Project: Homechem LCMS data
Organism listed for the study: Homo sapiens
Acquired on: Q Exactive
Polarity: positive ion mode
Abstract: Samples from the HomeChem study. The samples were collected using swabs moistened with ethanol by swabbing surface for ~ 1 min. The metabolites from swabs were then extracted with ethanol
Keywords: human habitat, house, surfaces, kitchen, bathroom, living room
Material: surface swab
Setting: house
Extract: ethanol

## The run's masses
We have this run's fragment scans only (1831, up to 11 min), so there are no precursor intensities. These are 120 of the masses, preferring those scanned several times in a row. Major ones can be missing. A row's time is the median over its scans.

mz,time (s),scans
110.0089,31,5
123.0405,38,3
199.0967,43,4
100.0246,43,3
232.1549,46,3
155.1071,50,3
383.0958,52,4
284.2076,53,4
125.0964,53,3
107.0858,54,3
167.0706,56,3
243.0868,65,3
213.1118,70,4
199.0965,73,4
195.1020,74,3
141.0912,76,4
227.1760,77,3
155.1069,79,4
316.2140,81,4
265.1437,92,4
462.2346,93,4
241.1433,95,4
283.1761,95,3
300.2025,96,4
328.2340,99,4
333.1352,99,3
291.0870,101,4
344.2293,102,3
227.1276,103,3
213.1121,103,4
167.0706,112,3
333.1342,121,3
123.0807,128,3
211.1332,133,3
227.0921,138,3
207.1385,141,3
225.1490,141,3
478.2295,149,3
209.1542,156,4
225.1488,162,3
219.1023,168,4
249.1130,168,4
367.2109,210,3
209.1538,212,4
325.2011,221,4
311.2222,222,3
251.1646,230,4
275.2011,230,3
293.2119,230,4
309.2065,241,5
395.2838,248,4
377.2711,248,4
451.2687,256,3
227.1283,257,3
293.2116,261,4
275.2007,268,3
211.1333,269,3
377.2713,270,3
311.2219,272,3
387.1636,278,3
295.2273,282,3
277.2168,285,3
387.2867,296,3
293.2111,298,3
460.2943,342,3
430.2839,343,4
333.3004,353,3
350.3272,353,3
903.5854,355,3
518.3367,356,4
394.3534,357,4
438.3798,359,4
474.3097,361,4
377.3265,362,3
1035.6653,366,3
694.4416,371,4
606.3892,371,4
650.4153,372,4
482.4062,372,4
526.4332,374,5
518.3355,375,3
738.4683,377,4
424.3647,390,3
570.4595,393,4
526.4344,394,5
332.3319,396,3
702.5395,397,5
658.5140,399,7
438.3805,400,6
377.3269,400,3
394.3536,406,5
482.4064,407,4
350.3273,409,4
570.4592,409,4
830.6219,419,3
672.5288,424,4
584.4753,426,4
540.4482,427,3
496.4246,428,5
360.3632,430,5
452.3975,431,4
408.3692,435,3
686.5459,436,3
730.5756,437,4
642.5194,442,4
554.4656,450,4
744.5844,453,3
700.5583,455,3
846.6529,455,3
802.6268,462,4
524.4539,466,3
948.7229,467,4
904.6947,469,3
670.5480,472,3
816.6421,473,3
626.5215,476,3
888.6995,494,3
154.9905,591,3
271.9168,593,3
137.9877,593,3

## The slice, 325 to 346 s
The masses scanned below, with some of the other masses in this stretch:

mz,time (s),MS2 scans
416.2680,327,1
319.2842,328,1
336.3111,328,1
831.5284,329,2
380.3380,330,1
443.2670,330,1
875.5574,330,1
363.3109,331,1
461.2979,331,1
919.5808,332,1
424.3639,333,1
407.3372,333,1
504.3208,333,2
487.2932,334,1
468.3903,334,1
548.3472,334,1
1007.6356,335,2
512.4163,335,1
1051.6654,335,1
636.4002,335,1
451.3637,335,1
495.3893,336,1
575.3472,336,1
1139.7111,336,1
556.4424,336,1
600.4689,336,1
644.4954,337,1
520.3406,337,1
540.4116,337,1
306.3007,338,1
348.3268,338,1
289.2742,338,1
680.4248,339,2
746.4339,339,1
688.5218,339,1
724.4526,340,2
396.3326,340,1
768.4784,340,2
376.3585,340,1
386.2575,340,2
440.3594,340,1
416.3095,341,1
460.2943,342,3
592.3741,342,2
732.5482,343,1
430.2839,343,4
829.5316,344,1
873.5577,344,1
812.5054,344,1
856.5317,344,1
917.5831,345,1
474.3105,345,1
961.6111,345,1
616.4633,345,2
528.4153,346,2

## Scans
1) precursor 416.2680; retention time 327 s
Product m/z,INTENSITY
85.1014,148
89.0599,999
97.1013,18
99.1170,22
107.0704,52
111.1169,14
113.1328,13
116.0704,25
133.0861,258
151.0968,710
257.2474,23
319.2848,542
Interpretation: [M+NH4]+ of C18H38O7S; probably 2-[2-(2-dodecoxyethoxy)ethoxy]ethyl hydrogen sulfate, CCCCCCCCCCCCOCCOCCOCCOS(=O)(=O)O or a near isomer.
Fragment ions: m/z 319.2848 C18H39O4+ (H3NO3S lost); m/z 151.0968 C6H15O4+; m/z 133.0861 C6H13O3+; m/z 107.0704 C4H11O3+; m/z 89.0599 C4H9O2+; m/z 85.1014 C6H13+

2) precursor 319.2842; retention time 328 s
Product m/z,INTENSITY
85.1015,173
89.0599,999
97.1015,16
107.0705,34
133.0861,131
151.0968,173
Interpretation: Triethylene Glycol Monododecyl Ether, C18H38O4, [M+H]+, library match (level 2). SMILES C(CCC)CCCCCCCCOCCOCCOCCO Chain isomers are possible.
Fragment ions: m/z 151.0968 C6H15O4+; m/z 107.0705 C4H11O3+; m/z 97.1015 C7H13+; m/z 85.1015 C6H13+

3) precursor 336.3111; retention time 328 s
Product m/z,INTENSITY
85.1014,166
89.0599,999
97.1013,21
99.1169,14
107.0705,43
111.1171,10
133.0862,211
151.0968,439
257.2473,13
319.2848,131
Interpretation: Appears at about the same time as scan 2, and the two masses fit one molecule, C18H38O4, as [M+H]+ there and [M+NH4]+ here. [M+NH4]+ of C18H38O4; probably Triethylene Glycol Monododecyl Ether, CCCCCCCCCCCCOCCOCCOCCO or a near isomer.
Fragment ions: m/z 319.2848 C18H39O4+ (NH3 lost); m/z 151.0968 C6H15O4+; m/z 107.0705 C4H11O3+; m/z 85.1014 C6H13+

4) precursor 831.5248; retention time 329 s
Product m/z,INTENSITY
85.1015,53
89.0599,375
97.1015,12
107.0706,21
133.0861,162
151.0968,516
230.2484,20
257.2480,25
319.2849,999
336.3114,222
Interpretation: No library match. Formula: undetermined. By mass alone: 151.0968 C6H15O4+, 133.0861 C6H13O3+, 89.0599 C4H9O2+, 85.1015 C6H13+.

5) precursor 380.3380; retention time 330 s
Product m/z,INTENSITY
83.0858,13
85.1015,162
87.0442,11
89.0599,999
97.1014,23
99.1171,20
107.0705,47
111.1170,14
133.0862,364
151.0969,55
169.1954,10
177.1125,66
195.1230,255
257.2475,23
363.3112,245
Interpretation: [M+NH4]+ of C20H42O5; probably 3,6,9,12-Tetraoxatetracosan-1-ol, CCCCCCCCCCCCOCCOCCOCCOCCO or a near isomer.
Fragment ions: m/z 363.3112 C20H43O5+ (NH3 lost); m/z 195.1230 C8H19O5+; m/z 151.0969 C6H15O4+; m/z 107.0705 C4H11O3+; m/z 85.1015 C6H13+

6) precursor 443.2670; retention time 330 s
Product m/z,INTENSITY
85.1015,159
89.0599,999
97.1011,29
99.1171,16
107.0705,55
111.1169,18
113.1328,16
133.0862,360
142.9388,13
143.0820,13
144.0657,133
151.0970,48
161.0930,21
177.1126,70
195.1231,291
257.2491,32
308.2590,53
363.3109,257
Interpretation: [M+H]+ of C20H42O8S; probably CCCCCCCCCCCCOCCOCCOCCOCCOS(=O)(=O)O or a near isomer. Class: Organic sulfuric acids and derivatives.
Fragment ions: m/z 363.3109 C20H43O5+ (SO3 lost); m/z 195.1231 C8H19O5+; m/z 177.1126 C8H17O4+; m/z 151.0970 C6H15O4+; m/z 133.0862 C6H13O3+; m/z 107.0705 C4H11O3+; m/z 89.0599 C4H9O2+; m/z 85.1015 C6H13+

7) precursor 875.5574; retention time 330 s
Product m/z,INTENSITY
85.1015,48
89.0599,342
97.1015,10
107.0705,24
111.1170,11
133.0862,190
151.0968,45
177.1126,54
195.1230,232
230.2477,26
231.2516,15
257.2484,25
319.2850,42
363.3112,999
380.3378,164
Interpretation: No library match. Formula: undetermined. By mass alone: 133.0862 C6H13O3+, 89.0599 C4H9O2+.

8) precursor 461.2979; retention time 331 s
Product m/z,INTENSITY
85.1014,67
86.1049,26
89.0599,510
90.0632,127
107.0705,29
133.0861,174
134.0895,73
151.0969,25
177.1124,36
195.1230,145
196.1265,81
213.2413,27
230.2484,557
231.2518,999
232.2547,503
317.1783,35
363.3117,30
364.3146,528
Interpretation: Best ion formula, uncertain: C20H46NO8S+. The selected precursor is its M+1 isotope peak.

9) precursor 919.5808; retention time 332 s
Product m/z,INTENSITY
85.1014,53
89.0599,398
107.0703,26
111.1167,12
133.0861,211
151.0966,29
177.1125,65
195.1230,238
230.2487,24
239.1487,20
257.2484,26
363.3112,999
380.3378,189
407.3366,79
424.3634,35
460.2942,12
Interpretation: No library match. Formula: undetermined. By mass alone: 133.0861 C6H13O3+, 89.0599 C4H9O2+, 85.1014 C6H13+.

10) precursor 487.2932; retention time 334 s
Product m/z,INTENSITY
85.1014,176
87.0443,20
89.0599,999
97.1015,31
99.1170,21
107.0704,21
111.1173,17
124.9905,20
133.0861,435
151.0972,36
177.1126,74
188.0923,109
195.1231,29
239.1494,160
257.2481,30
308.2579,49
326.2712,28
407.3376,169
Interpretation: [M+H]+ of C22H46O9S; a weak lead is C12-alkyl-5-ethoxy-sulfate, CCCCCCCCCCCCOCCOCCOCCOCCOCCOS(=O)(=O)O or something close to it.
Fragment ions: m/z 407.3376 C22H47O6+ (SO3 lost); m/z 239.1494 C10H23O6+; m/z 177.1126 C8H17O4+; m/z 133.0861 C6H13O3+; m/z 89.0599 C4H9O2+; m/z 85.1014 C6H13+

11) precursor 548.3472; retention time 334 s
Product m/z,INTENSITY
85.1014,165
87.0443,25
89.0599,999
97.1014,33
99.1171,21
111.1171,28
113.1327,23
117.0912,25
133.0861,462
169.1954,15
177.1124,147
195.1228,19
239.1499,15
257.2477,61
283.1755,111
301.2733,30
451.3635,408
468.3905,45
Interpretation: [M+NH4]+ of C24H50O10S; a weak lead is CCCCCCCCCCCCOCCOCCOCCOCCOCCOCCOS(=O)(=O)O or something close to it.
Fragment ions: m/z 451.3635 C24H51O7+ (H3NO3S lost); m/z 283.1755 C12H27O7+; m/z 257.2477 C16H33O2+; m/z 177.1124 C8H17O4+; m/z 133.0861 C6H13O3+; m/z 89.0599 C4H9O2+; m/z 85.1014 C6H13+

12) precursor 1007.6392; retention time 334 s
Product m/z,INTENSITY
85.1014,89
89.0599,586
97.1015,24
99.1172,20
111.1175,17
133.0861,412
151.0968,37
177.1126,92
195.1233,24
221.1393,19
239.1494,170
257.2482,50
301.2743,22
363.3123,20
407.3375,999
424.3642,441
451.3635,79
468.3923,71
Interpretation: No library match. Formula: undetermined. By mass alone: 133.0861 C6H13O3+, 89.0599 C4H9O2+, 85.1014 C6H13+.

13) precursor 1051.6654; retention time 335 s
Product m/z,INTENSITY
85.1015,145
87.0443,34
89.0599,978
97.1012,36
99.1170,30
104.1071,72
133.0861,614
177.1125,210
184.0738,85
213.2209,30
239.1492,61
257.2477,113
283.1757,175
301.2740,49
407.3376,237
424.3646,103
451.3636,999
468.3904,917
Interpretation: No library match. Formula: undetermined. By mass alone: 133.0861 C6H13O3+, 104.1071 C5H14NO+, 89.0599 C4H9O2+, 85.1015 C6H13+.

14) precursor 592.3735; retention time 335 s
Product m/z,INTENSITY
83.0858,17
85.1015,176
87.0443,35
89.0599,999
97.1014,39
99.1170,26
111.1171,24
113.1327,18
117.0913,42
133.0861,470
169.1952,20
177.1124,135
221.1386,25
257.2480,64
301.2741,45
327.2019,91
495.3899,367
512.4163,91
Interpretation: [M+NH4]+ of C26H54O11S; a weak lead is CCCCCCCCCCCCOCCOCCOCCOCCOCCOCCOCCOS(=O)(=O)O or something close to it.
Fragment ions: m/z 495.3899 C26H55O8+ (H3NO3S lost); m/z 327.2019 C14H31O8+; m/z 301.2741 C18H37O3+; m/z 257.2480 C16H33O2+; m/z 177.1124 C8H17O4+; m/z 133.0861 C6H13O3+; m/z 117.0913 C6H13O2+; m/z 89.0599 C4H9O2+; m/z 85.1015 C6H13+

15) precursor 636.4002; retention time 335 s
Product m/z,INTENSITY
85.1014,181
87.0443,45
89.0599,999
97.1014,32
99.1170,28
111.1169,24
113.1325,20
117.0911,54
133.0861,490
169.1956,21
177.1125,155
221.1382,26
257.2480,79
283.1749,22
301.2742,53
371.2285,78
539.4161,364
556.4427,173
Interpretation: [M+NH4]+ of C28H58O12S; probably CCCCCCCCCCCCOCCOCCOCCOCCOCCOCCOCCOCCOS(=O)(=O)O or a near isomer.
Fragment ions: m/z 539.4161 C28H59O9+ (H3NO3S lost); m/z 371.2285 C16H35O9+; m/z 301.2742 C18H37O3+; m/z 257.2480 C16H33O2+; m/z 177.1125 C8H17O4+; m/z 133.0861 C6H13O3+; m/z 117.0911 C6H13O2+; m/z 89.0599 C4H9O2+; m/z 87.0443 C4H7O2+; m/z 85.1014 C6H13+

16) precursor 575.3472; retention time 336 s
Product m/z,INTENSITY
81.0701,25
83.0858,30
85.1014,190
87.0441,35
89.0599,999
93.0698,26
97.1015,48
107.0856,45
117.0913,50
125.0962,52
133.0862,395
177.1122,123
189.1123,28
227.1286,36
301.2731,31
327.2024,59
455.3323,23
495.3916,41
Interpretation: [M+H]+ of C26H54O11S; a weak lead is CCCCCCCCCCCCOCCOCCOCCOCCOCCOCCOCCOS(=O)(=O)O or something close to it.
Fragment ions: m/z 495.3916 C26H55O8+ (SO3 lost); m/z 327.2024 C14H31O8+; m/z 177.1122 C8H17O4+; m/z 133.0862 C6H13O3+; m/z 125.0962 C8H13O+; m/z 117.0913 C6H13O2+; m/z 107.0856 C8H11+; m/z 97.1015 C7H13+; m/z 89.0599 C4H9O2+; m/z 85.1014 C6H13+

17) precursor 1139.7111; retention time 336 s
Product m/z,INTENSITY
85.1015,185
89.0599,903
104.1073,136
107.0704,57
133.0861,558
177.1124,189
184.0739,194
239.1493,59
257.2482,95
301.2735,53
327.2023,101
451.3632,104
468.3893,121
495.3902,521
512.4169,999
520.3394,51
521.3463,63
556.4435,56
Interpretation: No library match. Formula: undetermined. By mass alone: 133.0861 C6H13O3+, 107.0704 C4H11O3+, 104.1073 C5H14NO+, 89.0599 C4H9O2+, 85.1015 C6H13+.

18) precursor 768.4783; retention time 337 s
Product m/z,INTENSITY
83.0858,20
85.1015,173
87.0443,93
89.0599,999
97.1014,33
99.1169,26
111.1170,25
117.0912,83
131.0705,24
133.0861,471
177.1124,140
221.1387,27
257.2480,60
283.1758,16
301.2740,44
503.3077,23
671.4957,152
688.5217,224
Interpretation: Likely formula C34H70O15S ([M+NH4]+, ion C34H74NO15S+).
Candidates for C34H70O15S [M+NH4]+, with the chance of each: CCCCCCCCCCCCOCCOCCOCCOCCOCCOCCOCCOCCOCCOCCOCCOS(=O)(=O)O, p=0.47; something else, p=0.53
Fragment ions: m/z 671.4957 C34H71O12+ (H3NO3S lost); m/z 301.2740 C18H37O3+; m/z 257.2480 C16H33O2+; m/z 177.1124 C8H17O4+; m/z 133.0861 C6H13O3+; m/z 117.0912 C6H13O2+; m/z 89.0599 C4H9O2+; m/z 87.0443 C4H7O2+; m/z 85.1015 C6H13+

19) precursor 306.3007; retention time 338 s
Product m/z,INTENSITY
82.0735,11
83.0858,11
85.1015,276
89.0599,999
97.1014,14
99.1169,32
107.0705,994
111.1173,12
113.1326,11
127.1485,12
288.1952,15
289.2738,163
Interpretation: Likely formula C17H36O3 ([M+NH4]+, ion C17H40NO3+).
Candidates for C17H36O3 [M+NH4]+, with the chance of each: 2-(2-tridecoxyethoxy)ethanol, CCCCCCCCCCCCCOCCOCCO, p=0.16; 2-[2-(11-methyldodecoxy)ethoxy]ethanol, CC(C)CCCCCCCCCCOCCOCCO, p=0.08; CCC(C)CCCCCCCCCOCCOCCO (in silico), p=0.03; something else, p=0.73
Fragment ions: m/z 289.2738 C17H37O3+ (NH3 lost); m/z 107.0705 C4H11O3+; m/z 85.1015 C6H13+

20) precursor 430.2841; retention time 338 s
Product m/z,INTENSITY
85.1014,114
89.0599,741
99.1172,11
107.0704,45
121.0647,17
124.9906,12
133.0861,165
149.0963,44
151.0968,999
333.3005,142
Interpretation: [M+NH4]+ of C19H40O7S; probably 2-[2-(2-tridecoxyethoxy)ethoxy]ethyl hydrogen sulfate, CCCCCCCCCCCCCOCCOCCOCCOS(=O)(=O)O or a near isomer.
Fragment ions: m/z 333.3005 C19H41O4+ (H3NO3S lost); m/z 151.0968 C6H15O4+; m/z 149.0963 C10H13O+; m/z 133.0861 C6H13O3+; m/z 107.0704 C4H11O3+; m/z 89.0599 C4H9O2+; m/z 85.1014 C6H13+

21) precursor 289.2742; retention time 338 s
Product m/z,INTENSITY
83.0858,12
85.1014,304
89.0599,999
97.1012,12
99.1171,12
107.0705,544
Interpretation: Elutes with scan 19, and together they fit one molecule, C17H36O3, as [M+NH4]+ there and [M+H]+ here. So this ion is probably C17H37O3+.
Fragment ions: m/z 107.0705 C4H11O3+; m/z 85.1014 C6H13+

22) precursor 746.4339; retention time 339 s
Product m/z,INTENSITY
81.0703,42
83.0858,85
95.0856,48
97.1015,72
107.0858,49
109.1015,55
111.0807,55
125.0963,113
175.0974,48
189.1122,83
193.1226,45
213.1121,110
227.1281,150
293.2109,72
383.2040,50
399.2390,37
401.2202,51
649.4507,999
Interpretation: Best ion formula, uncertain: C32H69NNaO14S+. This ion alone may not settle the call.
Fragment ions: m/z 649.4507 C32H66NaO11+ (H3NO3S lost); m/z 401.2202 C17H37O8S+; m/z 293.2109 C18H29O3+; m/z 227.1281 C12H19O4+; m/z 213.1121 C11H17O4+; m/z 193.1226 C12H17O2+; m/z 189.1122 C9H17O4+; m/z 175.0974 C8H15O4+; m/z 125.0963 C8H13O+; m/z 111.0807 C7H11O+; m/z 109.1015 C8H13+; m/z 107.0858 C8H11+; m/z 97.1015 C7H13+; m/z 95.0856 C7H11+; m/z 83.0858 C6H11+; m/z 81.0703 C6H9+

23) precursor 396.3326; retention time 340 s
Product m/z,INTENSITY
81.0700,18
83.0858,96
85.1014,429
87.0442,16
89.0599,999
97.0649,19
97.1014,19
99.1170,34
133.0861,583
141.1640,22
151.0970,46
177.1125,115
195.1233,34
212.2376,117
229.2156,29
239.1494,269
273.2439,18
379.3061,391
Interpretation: [M+NH4]+ of C20H42O6; a weak lead is 2-[2-[2-[2-(2-decoxyethoxy)ethoxy]ethoxy]ethoxy]ethanol, CCCCCCCCCCOCCOCCOCCOCCOCCO or something close to it. Class: Organooxygen compounds.
Fragment ions: m/z 379.3061 C20H43O6+ (NH3 lost); m/z 239.1494 C10H23O6+; m/z 212.2376 C14H30N+; m/z 177.1125 C8H17O4+; m/z 151.0970 C6H15O4+; m/z 133.0861 C6H13O3+; m/z 89.0599 C4H9O2+; m/z 85.1014 C6H13+; m/z 83.0858 C6H11+

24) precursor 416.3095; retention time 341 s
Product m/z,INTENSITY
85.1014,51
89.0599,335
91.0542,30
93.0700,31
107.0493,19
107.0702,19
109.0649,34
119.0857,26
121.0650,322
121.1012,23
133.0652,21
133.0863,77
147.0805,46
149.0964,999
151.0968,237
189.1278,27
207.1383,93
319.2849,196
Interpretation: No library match. Formula: undetermined. By mass alone: 151.0968 C6H15O4+, 149.0964 C10H13O+, 133.0863 C6H13O3+, 121.0650 C8H9O+, 89.0599 C4H9O2+, 85.1014 C6H13+.

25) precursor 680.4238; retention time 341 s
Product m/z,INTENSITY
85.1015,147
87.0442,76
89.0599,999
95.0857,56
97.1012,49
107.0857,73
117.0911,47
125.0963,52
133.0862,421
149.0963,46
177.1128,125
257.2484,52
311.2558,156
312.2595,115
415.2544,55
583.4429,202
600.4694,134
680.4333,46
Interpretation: Best ion formula, uncertain: C30H66NO13S+.
Candidates for C30H62O13S [M+NH4]+, with the chance of each: CCCCCCCCCCCCOCCOCCOCCOCCOCCOCCOCCOCCOCCOS(=O)(=O)O, p=0.44; something else, p=0.56
Fragment ions: m/z 680.4333 C30H66NO13S+ (precursor); m/z 583.4429 C30H63O10+ (H3NO3S lost); m/z 415.2544 C18H39O10+; m/z 257.2484 C16H33O2+; m/z 177.1128 C8H17O4+; m/z 149.0963 C10H13O+; m/z 133.0862 C6H13O3+; m/z 125.0963 C8H13O+; m/z 117.0911 C6H13O2+; m/z 107.0857 C8H11+; m/z 97.1012 C7H13+; m/z 95.0857 C7H11+; m/z 89.0599 C4H9O2+; m/z 87.0442 C4H7O2+; m/z 85.1015 C6H13+

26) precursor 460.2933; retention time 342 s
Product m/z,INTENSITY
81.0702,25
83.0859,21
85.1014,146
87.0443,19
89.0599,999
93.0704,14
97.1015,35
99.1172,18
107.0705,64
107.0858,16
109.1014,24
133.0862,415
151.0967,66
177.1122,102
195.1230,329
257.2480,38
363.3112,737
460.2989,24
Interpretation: [M+NH4]+ of C20H42O8S; probably CCCCCCCCCCCCOCCOCCOCCOCCOS(=O)(=O)O or a near isomer.
Fragment ions: m/z 460.2989 C20H46NO8S+ (precursor); m/z 363.3112 C20H43O5+ (H3NO3S lost); m/z 195.1230 C8H19O5+; m/z 177.1122 C8H17O4+; m/z 151.0967 C6H15O4+; m/z 133.0862 C6H13O3+; m/z 107.0705 C4H11O3+; m/z 89.0599 C4H9O2+; m/z 85.1014 C6H13+

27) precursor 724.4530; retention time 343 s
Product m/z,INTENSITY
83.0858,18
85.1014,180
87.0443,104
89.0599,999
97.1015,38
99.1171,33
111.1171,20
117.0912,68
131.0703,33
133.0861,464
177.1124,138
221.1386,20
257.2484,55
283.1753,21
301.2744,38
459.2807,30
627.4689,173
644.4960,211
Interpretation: [M+NH4]+ of C32H66O14S; a weak lead is CCCCCCCCCCCCOCCOCCOCCOCCOCCOCCOCCOCCOCCOCCOS(=O)(=O)O or something close to it.
Fragment ions: m/z 627.4689 C32H67O11+ (H3NO3S lost); m/z 257.2484 C16H33O2+; m/z 177.1124 C8H17O4+; m/z 133.0861 C6H13O3+; m/z 117.0912 C6H13O2+; m/z 89.0599 C4H9O2+; m/z 87.0443 C4H7O2+; m/z 85.1014 C6H13+

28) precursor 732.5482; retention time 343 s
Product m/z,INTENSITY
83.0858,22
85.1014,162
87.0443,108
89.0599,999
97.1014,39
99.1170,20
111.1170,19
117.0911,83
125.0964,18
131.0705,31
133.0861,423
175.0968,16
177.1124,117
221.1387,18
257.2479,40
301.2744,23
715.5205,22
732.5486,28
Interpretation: [M+NH4]+ of C36H74O13; a weak lead is CCCCCCCCCCCCOCCOCCOCCOCCOCCOCCOCCOCCOCCOCCOCCOCCO or something close to it.
Fragment ions: m/z 732.5486 C36H78NO13+ (precursor); m/z 257.2479 C16H33O2+; m/z 177.1124 C8H17O4+; m/z 133.0861 C6H13O3+; m/z 117.0911 C6H13O2+; m/z 89.0599 C4H9O2+; m/z 87.0443 C4H7O2+; m/z 85.1014 C6H13+

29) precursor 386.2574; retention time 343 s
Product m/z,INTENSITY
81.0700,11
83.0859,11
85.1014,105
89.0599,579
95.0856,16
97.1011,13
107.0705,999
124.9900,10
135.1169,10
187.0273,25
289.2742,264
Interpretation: [M+NH4]+ of C17H36O6S; probably 2-(2-tridecoxyethoxy)ethyl hydrogen sulfate, CCCCCCCCCCCCCOCCOCCOS(=O)(=O)O or a near isomer.
Fragment ions: m/z 289.2742 C17H37O3+ (H3NO3S lost); m/z 107.0705 C4H11O3+; m/z 89.0599 C4H9O2+; m/z 85.1014 C6H13+

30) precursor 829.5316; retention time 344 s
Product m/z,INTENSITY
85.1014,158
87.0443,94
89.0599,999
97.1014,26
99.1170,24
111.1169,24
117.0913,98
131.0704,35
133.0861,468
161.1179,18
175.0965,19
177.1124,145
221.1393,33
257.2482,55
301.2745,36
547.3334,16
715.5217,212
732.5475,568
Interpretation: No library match. Formula: undetermined. By mass alone: 133.0861 C6H13O3+, 117.0913 C6H13O2+, 89.0599 C4H9O2+, 87.0443 C4H7O2+, 85.1014 C6H13+.

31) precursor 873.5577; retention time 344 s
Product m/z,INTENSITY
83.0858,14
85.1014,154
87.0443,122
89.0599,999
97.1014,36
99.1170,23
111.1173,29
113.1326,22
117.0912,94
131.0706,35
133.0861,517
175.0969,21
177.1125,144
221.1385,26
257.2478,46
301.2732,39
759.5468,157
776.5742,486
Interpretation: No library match. Formula: undetermined. By mass alone: 133.0861 C6H13O3+, 117.0912 C6H13O2+, 89.0599 C4H9O2+, 87.0443 C4H7O2+, 85.1014 C6H13+.

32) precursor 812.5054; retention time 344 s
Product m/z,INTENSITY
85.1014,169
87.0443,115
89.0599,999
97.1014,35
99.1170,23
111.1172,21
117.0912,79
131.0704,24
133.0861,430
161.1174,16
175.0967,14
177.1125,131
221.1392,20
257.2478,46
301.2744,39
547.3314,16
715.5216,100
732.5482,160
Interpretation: [M+NH4]+ of C36H74O16S; a weak lead is CCCCCCCCCCCCOCCOCCOCCOCCOCCOCCOCCOCCOCCOCCOCCOCCOS(=O)(=O)O or something close to it.
Fragment ions: m/z 715.5216 C36H75O13+ (H3NO3S lost); m/z 257.2478 C16H33O2+; m/z 177.1125 C8H17O4+; m/z 133.0861 C6H13O3+; m/z 117.0912 C6H13O2+; m/z 89.0599 C4H9O2+; m/z 87.0443 C4H7O2+; m/z 85.1014 C6H13+

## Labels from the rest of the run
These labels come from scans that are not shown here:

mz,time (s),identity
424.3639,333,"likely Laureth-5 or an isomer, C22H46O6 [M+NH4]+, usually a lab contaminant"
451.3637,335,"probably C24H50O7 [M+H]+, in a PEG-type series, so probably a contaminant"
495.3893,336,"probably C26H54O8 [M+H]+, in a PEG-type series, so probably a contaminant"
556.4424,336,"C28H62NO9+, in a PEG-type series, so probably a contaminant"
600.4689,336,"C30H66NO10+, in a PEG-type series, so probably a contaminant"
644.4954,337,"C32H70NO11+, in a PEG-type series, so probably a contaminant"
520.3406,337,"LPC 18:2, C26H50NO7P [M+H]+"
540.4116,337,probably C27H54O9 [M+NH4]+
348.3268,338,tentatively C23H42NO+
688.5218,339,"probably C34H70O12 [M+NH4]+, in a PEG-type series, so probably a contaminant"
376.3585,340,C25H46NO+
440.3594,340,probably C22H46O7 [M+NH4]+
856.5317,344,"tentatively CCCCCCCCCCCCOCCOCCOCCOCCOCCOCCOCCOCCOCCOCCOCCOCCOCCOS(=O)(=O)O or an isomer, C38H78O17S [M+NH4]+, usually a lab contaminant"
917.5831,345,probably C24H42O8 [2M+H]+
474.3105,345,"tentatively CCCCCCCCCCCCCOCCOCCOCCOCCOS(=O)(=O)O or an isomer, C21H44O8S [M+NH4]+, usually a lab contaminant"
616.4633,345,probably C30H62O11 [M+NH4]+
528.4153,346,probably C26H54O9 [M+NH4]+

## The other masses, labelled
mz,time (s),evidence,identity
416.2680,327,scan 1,"likely 2-[2-(2-dodecoxyethoxy)ethoxy]ethyl hydrogen sulfate or an isomer, C18H38O7S [M+NH4]+, usually a lab contaminant"
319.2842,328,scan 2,"putatively Triethylene Glycol Monododecyl Ether or an isomer, C18H38O4 [M+H]+, usually a lab contaminant"
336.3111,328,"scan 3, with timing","probably [M+NH4]+ of the molecule that gives 319.2842 (putatively Triethylene Glycol Monododecyl Ether or an isomer), usually a lab contaminant"
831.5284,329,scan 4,unassigned
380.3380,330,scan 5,"likely 3,6,9,12-Tetraoxatetracosan-1-ol or an isomer, C20H42O5 [M+NH4]+, usually a lab contaminant"
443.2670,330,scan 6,"likely CCCCCCCCCCCCOCCOCCOCCOCCOS(=O)(=O)O or an isomer, C20H42O8S [M+H]+, usually a lab contaminant"
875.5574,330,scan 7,unassigned
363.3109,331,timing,"probably [M+H]+ of the molecule that gives 380.3380 (likely 3,6,9,12-Tetraoxatetracosan-1-ol or an isomer), usually a lab contaminant"
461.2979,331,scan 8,perhaps an isotope peak of C20H46NO8S+
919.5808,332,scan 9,unassigned
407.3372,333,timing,"probably [M+H]+ of the molecule that gives 424.3639 (likely Laureth-5 or an isomer), usually a lab contaminant"
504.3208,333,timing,"probably [M+NH4]+ of the molecule that gives 487.2932 (tentatively C12-alkyl-5-ethoxy-sulfate or an isomer), usually a lab contaminant"
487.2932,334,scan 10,"tentatively C12-alkyl-5-ethoxy-sulfate or an isomer, C22H46O9S [M+H]+, usually a lab contaminant"
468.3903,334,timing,"probably [M+NH4]+ of the molecule that gives 451.3637 (C24H50O7), in a PEG-type series, so probably a contaminant"
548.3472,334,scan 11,"tentatively CCCCCCCCCCCCOCCOCCOCCOCCOCCOCCOS(=O)(=O)O or an isomer, C24H50O10S [M+NH4]+, usually a lab contaminant"
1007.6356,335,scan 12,unassigned
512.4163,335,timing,"probably [M+NH4]+ of the molecule that gives 495.3893 (C26H54O8), in a PEG-type series, so probably a contaminant"
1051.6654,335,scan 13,unassigned
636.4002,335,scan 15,"likely CCCCCCCCCCCCOCCOCCOCCOCCOCCOCCOCCOCCOS(=O)(=O)O or an isomer, C28H58O12S [M+NH4]+, usually a lab contaminant"
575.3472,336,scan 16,"tentatively CCCCCCCCCCCCOCCOCCOCCOCCOCCOCCOCCOS(=O)(=O)O or an isomer, C26H54O11S [M+H]+, usually a lab contaminant"
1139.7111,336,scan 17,unassigned
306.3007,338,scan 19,"probably C17H36O3 [M+NH4]+, in a PEG-type series, so probably a contaminant"
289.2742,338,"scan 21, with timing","probably [M+H]+ of the molecule that gives 306.3007 (C17H36O3), in a PEG-type series, so probably a contaminant"
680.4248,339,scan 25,"tentatively C30H66NO13S+, in a PEG-type series, so probably a contaminant"
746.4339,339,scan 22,tentatively C32H69NNaO14S+
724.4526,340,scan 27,"tentatively CCCCCCCCCCCCOCCOCCOCCOCCOCCOCCOCCOCCOCCOCCOS(=O)(=O)O or an isomer, C32H66O14S [M+NH4]+, usually a lab contaminant"
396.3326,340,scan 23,"tentatively 2-[2-[2-[2-(2-decoxyethoxy)ethoxy]ethoxy]ethoxy]ethanol or an isomer, C20H42O6 [M+NH4]+, usually a lab contaminant"
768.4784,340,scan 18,"probably C34H70O15S [M+NH4]+, in a PEG-type series, so probably a contaminant"
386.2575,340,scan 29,"likely 2-(2-tridecoxyethoxy)ethyl hydrogen sulfate or an isomer, C17H36O6S [M+NH4]+, usually a lab contaminant"
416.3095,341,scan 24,unassigned
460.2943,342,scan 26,"likely CCCCCCCCCCCCOCCOCCOCCOCCOS(=O)(=O)O or an isomer, C20H42O8S [M+NH4]+, usually a lab contaminant"
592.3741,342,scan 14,"tentatively CCCCCCCCCCCCOCCOCCOCCOCCOCCOCCOCCOS(=O)(=O)O or an isomer, C26H54O11S [M+NH4]+, usually a lab contaminant"
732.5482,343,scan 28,"tentatively CCCCCCCCCCCCOCCOCCOCCOCCOCCOCCOCCOCCOCCOCCOCCOCCO or an isomer, C36H74O13 [M+NH4]+, usually a lab contaminant"
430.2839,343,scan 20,"likely 2-[2-(2-tridecoxyethoxy)ethoxy]ethyl hydrogen sulfate or an isomer, C19H40O7S [M+NH4]+, usually a lab contaminant"
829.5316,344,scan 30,unassigned
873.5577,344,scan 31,unassigned
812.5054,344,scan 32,"tentatively CCCCCCCCCCCCOCCOCCOCCOCCOCCOCCOCCOCCOCCOCCOCCOCCOS(=O)(=O)O or an isomer, C36H74O16S [M+NH4]+, usually a lab contaminant"
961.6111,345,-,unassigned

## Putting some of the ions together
- At 328 s, 2 masses probably come from one molecule, putatively Triethylene Glycol Monododecyl Ether or an isomer (C18H38O4), usually a lab contaminant: 319.2842 [M+H]+ and 336.3111 [M+NH4]+.
- At 330 s, 2 masses probably come from one molecule, likely 3,6,9,12-Tetraoxatetracosan-1-ol or an isomer (C20H42O5), usually a lab contaminant: 380.3380 [M+NH4]+ and 363.3109 [M+H]+.
- At 333 s, 2 masses probably come from one molecule, likely Laureth-5 or an isomer (C22H46O6), usually a lab contaminant: 424.3639 [M+NH4]+ and 407.3372 [M+H]+.
- At 334 s, 2 masses probably come from one molecule, tentatively C12-alkyl-5-ethoxy-sulfate or an isomer (C22H46O9S), usually a lab contaminant: 487.2932 [M+H]+ and 504.3208 [M+NH4]+.
- At 335 s, 2 masses probably come from one molecule, C24H50O7, in a PEG-type series, so probably a contaminant: 451.3637 [M+H]+ and 468.3903 [M+NH4]+.
- At 336 s, 2 masses probably come from one molecule, C26H54O8, in a PEG-type series, so probably a contaminant: 495.3893 [M+H]+ and 512.4163 [M+NH4]+.
- At 338 s, 2 masses probably come from one molecule, C17H36O3, in a PEG-type series, so probably a contaminant: 306.3007 [M+NH4]+ and 289.2742 [M+H]+.